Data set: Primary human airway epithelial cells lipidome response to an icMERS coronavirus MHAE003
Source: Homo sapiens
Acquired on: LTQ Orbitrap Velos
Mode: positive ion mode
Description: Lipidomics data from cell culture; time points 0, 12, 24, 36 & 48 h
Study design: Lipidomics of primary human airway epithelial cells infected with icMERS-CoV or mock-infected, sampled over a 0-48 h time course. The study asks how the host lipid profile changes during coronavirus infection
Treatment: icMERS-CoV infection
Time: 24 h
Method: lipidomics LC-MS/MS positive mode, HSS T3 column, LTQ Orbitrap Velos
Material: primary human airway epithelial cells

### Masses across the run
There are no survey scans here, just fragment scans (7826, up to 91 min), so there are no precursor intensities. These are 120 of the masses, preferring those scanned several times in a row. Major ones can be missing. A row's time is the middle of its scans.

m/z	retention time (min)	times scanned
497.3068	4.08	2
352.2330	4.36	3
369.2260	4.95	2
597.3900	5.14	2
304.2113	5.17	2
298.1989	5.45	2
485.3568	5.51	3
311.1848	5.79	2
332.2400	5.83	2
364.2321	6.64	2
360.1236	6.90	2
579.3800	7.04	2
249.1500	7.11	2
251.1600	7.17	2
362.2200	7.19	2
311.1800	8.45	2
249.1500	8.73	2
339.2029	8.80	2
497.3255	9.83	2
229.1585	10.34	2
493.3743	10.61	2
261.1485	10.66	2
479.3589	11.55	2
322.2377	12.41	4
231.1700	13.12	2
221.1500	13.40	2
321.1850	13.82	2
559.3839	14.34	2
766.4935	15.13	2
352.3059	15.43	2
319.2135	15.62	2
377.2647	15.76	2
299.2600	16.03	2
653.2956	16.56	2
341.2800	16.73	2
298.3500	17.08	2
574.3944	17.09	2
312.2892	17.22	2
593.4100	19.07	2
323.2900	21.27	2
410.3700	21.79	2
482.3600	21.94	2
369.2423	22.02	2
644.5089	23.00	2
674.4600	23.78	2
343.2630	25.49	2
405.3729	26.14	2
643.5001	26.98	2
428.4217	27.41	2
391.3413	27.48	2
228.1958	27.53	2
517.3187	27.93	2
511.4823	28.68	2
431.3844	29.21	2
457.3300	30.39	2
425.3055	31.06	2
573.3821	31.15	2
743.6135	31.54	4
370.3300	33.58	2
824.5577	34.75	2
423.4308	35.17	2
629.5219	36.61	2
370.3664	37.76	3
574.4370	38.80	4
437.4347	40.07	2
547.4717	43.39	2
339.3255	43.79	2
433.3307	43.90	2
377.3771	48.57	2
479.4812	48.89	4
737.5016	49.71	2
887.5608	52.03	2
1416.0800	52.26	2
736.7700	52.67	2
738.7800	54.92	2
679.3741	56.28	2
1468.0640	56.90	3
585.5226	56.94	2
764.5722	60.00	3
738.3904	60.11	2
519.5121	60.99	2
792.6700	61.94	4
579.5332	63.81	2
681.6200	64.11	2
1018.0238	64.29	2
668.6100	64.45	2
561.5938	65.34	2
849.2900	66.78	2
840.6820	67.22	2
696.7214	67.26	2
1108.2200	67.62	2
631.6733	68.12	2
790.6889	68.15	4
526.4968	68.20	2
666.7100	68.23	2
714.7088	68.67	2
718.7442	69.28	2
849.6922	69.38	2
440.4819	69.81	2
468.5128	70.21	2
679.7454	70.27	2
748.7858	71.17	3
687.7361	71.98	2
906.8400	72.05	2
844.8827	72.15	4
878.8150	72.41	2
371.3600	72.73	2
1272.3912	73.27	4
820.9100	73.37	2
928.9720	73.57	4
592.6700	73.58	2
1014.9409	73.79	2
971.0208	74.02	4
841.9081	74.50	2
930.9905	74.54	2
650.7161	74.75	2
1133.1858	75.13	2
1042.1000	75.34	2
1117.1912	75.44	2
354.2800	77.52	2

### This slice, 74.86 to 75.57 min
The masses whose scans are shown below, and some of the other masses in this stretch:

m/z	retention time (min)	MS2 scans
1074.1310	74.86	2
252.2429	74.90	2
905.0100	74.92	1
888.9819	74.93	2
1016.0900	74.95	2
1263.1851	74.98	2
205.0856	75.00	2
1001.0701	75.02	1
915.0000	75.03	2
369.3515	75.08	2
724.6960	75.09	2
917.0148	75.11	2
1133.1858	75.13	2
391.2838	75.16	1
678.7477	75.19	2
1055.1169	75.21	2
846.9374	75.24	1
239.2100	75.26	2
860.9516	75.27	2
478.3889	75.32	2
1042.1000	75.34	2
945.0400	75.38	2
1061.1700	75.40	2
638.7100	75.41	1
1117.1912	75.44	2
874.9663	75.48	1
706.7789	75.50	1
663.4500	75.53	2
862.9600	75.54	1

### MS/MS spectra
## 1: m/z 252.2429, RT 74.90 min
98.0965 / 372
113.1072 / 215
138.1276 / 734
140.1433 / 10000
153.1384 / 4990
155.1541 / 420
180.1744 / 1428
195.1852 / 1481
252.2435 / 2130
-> Likely formula C15H29N3 ([M+H]+, ion C15H30N3+). Estimated probability 0.98.
Fragment ions:
138.1276 C9H16N+
140.1433 C9H18N+
153.1384 C9H17N2+
155.1541 C9H19N2+
180.1744 C12H22N+
195.1852 C12H23N2+
252.2435 precursor

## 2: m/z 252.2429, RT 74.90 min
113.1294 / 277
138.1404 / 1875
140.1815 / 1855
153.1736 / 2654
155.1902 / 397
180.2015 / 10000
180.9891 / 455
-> Ion formula C15H30N3+; adduct and structure open. This scan alone may not settle the call. Much of the strong signal is not assigned to this ion.

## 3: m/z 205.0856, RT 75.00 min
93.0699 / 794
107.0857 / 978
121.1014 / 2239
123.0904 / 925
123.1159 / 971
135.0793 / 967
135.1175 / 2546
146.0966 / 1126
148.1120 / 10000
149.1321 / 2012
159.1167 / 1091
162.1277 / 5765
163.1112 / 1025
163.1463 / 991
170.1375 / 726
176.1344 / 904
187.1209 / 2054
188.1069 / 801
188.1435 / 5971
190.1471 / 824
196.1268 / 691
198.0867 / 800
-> Best ion formula, uncertain: C12H13O3+. This scan alone may not settle the call.

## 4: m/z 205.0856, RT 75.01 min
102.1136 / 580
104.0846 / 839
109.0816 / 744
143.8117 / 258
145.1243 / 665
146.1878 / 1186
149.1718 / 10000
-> Best ion formula, uncertain: C12H13O3+. This scan alone may not settle the call. Much of the strong signal is not assigned to this ion.

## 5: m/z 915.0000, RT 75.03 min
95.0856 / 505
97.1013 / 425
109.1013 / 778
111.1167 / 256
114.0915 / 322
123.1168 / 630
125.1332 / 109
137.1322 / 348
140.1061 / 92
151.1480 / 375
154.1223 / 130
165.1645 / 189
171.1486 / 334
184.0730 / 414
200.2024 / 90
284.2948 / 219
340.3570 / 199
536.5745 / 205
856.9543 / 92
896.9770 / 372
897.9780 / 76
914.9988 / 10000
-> By mass alone: 165.1645 C12H21+, 151.1480 C11H19+, 137.1322 C10H17+, 125.1332 C9H17+, 123.1168 C9H15+, 114.0915 C6H12NO+, 111.1167 C8H15+, 109.1013 C8H13+, 97.1013 C7H13+, 95.0856 C7H11+.

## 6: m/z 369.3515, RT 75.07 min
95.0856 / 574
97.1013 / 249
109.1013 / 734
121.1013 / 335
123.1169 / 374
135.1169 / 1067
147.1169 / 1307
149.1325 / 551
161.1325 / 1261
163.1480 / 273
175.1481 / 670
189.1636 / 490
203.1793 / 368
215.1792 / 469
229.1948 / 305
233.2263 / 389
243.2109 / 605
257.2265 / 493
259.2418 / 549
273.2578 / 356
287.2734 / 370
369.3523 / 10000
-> Ion formula C27H45+; adduct and structure open. Estimated probability 1.00. Class: Steroids and steroid derivatives.
Fragment ions:
95.0856 C7H11+
97.1013 C7H13+
109.1013 C8H13+
121.1013 C9H13+
123.1169 C9H15+
135.1169 C10H15+
147.1169 C11H15+
149.1325 C11H17+
161.1325 C12H17+
163.1480 C12H19+
175.1481 C13H19+
189.1636 C14H21+
203.1793 C15H23+
215.1792 C16H23+
229.1948 C17H25+
233.2263 C17H29+
243.2109 C18H27+
257.2265 C19H29+
259.2418 C19H31+
273.2578 C20H33+
287.2734 C21H35+
369.3523 precursor

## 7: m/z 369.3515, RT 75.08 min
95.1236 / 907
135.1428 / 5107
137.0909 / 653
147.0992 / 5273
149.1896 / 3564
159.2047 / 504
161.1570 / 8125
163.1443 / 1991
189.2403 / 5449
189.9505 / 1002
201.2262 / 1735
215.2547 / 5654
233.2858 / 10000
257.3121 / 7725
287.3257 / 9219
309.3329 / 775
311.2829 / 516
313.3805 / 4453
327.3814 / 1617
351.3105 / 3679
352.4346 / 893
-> Ion formula C27H45+; adduct and structure open. This scan alone may not settle the call. Much of the strong signal is not assigned to this ion.

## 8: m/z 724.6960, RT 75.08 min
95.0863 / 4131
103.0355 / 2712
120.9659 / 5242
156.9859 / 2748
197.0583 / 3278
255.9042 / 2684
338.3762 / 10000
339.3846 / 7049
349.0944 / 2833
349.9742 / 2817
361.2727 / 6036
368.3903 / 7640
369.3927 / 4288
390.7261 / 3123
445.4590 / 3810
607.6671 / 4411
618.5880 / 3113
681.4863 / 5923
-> Best ion formula, uncertain: C49H90NO2+. This scan alone may not settle the call.

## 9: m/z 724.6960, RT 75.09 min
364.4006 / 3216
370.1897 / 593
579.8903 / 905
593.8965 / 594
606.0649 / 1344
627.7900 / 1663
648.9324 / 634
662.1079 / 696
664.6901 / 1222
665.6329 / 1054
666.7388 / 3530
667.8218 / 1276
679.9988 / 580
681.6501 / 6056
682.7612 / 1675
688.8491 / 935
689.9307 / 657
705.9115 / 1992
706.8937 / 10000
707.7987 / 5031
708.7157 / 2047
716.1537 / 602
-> Best ion formula, uncertain: C49H90NO2+. This scan alone may not settle the call.

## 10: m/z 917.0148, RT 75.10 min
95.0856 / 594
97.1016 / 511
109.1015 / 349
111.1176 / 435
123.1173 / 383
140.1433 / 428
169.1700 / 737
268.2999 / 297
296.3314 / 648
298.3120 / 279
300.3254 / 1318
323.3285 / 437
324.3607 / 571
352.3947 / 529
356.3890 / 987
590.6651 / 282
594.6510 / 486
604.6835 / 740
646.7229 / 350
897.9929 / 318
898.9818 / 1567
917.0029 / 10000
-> By mass alone: 169.1700 C10H21N2+, 140.1433 C9H18N+, 123.1173 C9H15+, 111.1176 C8H15+, 109.1015 C8H13+, 97.1016 C7H13+, 95.0856 C7H11+.

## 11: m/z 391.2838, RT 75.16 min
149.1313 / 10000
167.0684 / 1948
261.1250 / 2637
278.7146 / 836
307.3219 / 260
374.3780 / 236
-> Best ion formula, uncertain: C24H39O4+. This scan alone may not settle the call.

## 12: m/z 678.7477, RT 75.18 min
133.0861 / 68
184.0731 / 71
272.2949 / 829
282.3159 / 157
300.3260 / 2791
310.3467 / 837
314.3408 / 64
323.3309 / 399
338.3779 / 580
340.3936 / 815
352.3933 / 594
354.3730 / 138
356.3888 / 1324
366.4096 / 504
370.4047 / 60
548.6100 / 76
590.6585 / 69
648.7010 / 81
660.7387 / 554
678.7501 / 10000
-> Precursor ion composition C46H96NO+; no structure assigned.
Fragment ions:
272.2949 C17H38NO+
282.3159 C19H40N+
300.3260 C19H42NO+
310.3467 C21H44N+
323.3309 C22H43O+
338.3779 C23H48N+
340.3936 C23H50N+
352.3933 C24H50N+
354.3730 C23H48NO+
356.3888 C23H50NO+
366.4096 C25H52N+
660.7387 C46H94N+
678.7501 precursor

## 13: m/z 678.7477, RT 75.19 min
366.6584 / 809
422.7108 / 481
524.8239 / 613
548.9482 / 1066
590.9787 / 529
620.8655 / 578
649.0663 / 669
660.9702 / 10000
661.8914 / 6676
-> Reads as inorganic or metal-containing ion. Estimated probability 0.65.

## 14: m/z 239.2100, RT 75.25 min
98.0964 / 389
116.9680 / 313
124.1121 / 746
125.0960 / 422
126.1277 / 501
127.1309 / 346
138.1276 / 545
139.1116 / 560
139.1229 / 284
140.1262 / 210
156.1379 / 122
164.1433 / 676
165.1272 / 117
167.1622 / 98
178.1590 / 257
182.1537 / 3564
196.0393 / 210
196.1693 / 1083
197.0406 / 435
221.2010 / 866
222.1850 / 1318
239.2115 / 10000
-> Ion formula C14H27N2O+; adduct and structure open. Estimated probability 0.95.
Fragment ions:
98.0964 C6H12N+
124.1121 C8H14N+
125.0960 C8H13O+
126.1277 C8H16N+
138.1276 C9H16N+
139.1116 C9H15O+
139.1229 C8H15N2+
164.1433 C11H18N+
178.1590 C12H20N+
182.1537 C11H20NO+
196.1693 C12H22NO+
221.2010 C14H25N2+
222.1850 C14H24NO+
239.2115 precursor

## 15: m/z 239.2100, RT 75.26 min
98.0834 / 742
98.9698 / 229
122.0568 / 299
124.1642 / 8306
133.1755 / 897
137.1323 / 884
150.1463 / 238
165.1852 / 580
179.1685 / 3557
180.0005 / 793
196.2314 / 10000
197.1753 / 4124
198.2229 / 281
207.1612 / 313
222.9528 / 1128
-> Ion formula C14H27N2O+; adduct and structure open. This scan alone may not settle the call. Much of the strong signal is not assigned to this ion.

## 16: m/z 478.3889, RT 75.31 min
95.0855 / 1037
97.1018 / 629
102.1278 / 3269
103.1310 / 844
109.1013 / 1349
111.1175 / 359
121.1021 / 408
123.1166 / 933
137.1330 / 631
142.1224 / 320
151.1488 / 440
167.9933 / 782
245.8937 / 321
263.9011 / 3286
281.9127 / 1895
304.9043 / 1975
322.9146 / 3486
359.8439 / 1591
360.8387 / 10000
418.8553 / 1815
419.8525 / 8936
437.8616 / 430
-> By mass alone: 137.1330 C10H17+, 123.1166 C9H15+, 109.1013 C8H13+, 102.1278 C6H16N+, 97.1018 C7H13+, 95.0855 C7H11+.

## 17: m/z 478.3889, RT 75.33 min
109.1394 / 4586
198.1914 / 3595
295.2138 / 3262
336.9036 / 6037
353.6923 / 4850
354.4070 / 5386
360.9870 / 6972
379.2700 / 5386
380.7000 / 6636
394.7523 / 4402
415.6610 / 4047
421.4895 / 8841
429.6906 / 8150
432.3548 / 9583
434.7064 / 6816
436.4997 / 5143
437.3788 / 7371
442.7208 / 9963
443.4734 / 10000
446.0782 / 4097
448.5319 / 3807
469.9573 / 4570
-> Best ion formula, uncertain: C29H52NO4+.

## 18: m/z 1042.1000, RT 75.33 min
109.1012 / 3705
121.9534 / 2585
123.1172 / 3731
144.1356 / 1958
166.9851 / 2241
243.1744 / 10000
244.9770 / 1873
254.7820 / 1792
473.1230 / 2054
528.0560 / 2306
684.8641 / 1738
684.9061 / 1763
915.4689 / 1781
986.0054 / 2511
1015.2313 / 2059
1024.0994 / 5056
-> By mass alone: 123.1172 C9H15+, 109.1012 C8H13+.

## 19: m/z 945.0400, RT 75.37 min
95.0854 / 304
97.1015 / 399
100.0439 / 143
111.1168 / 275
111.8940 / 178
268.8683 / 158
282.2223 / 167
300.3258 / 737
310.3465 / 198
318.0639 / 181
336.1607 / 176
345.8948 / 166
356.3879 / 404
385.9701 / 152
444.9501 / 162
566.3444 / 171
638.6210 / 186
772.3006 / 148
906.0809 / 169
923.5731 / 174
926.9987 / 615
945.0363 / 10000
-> By mass alone: 111.1168 C8H15+, 97.1015 C7H13+, 95.0854 C7H11+.

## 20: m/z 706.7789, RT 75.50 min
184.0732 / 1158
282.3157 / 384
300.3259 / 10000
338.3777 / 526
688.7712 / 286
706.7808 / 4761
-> Formula candidates: C48H100NO+, score 0.89. Under C48H100NO+: peaks explained: 338.3777 C23H48N+, 300.3259 C19H42NO+.

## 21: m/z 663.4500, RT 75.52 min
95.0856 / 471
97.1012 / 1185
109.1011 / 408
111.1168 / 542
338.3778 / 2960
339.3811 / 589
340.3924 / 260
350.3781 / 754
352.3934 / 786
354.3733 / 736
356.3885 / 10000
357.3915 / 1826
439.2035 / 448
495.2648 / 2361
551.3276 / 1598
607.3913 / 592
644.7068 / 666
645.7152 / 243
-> By mass alone: 111.1168 C8H15+, 97.1012 C7H13+.

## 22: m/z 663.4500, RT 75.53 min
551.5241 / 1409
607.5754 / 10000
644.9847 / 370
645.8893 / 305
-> Ion formula C42H64O4P+; adduct and structure open. This scan alone may not settle the call. Much of the strong signal is not assigned to this ion.

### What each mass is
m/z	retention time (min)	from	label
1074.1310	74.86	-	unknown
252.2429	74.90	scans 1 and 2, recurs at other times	probably C15H29N3 [M+H]+ (perhaps background, or a peak's tail)
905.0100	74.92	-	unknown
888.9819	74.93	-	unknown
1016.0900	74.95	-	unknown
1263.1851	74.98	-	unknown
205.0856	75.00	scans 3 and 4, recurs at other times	tentatively C12H13O3+ (perhaps background, or a peak's tail)
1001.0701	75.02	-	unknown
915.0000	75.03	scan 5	unknown
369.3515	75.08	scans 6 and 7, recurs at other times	C27H45+ (perhaps background, or a peak's tail)
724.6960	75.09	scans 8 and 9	tentatively C49H90NO2+
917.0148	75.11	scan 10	unknown
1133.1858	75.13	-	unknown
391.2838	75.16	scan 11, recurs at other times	tentatively C24H39O4+ (perhaps background, or a peak's tail)
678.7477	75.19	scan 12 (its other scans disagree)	C46H96NO+
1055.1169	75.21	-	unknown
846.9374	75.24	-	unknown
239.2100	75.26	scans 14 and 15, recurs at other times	C14H27N2O+ (perhaps background, or a peak's tail)
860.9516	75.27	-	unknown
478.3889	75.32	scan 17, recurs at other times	tentatively C29H52NO4+ (perhaps background, or a peak's tail)
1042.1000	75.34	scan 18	unknown
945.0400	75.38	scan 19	unknown
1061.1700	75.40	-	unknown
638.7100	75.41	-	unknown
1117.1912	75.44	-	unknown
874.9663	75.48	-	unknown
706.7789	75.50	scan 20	unknown
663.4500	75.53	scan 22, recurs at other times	probably C42H64O4P+ (the spectrum may be mixed) (perhaps background, or a peak's tail)
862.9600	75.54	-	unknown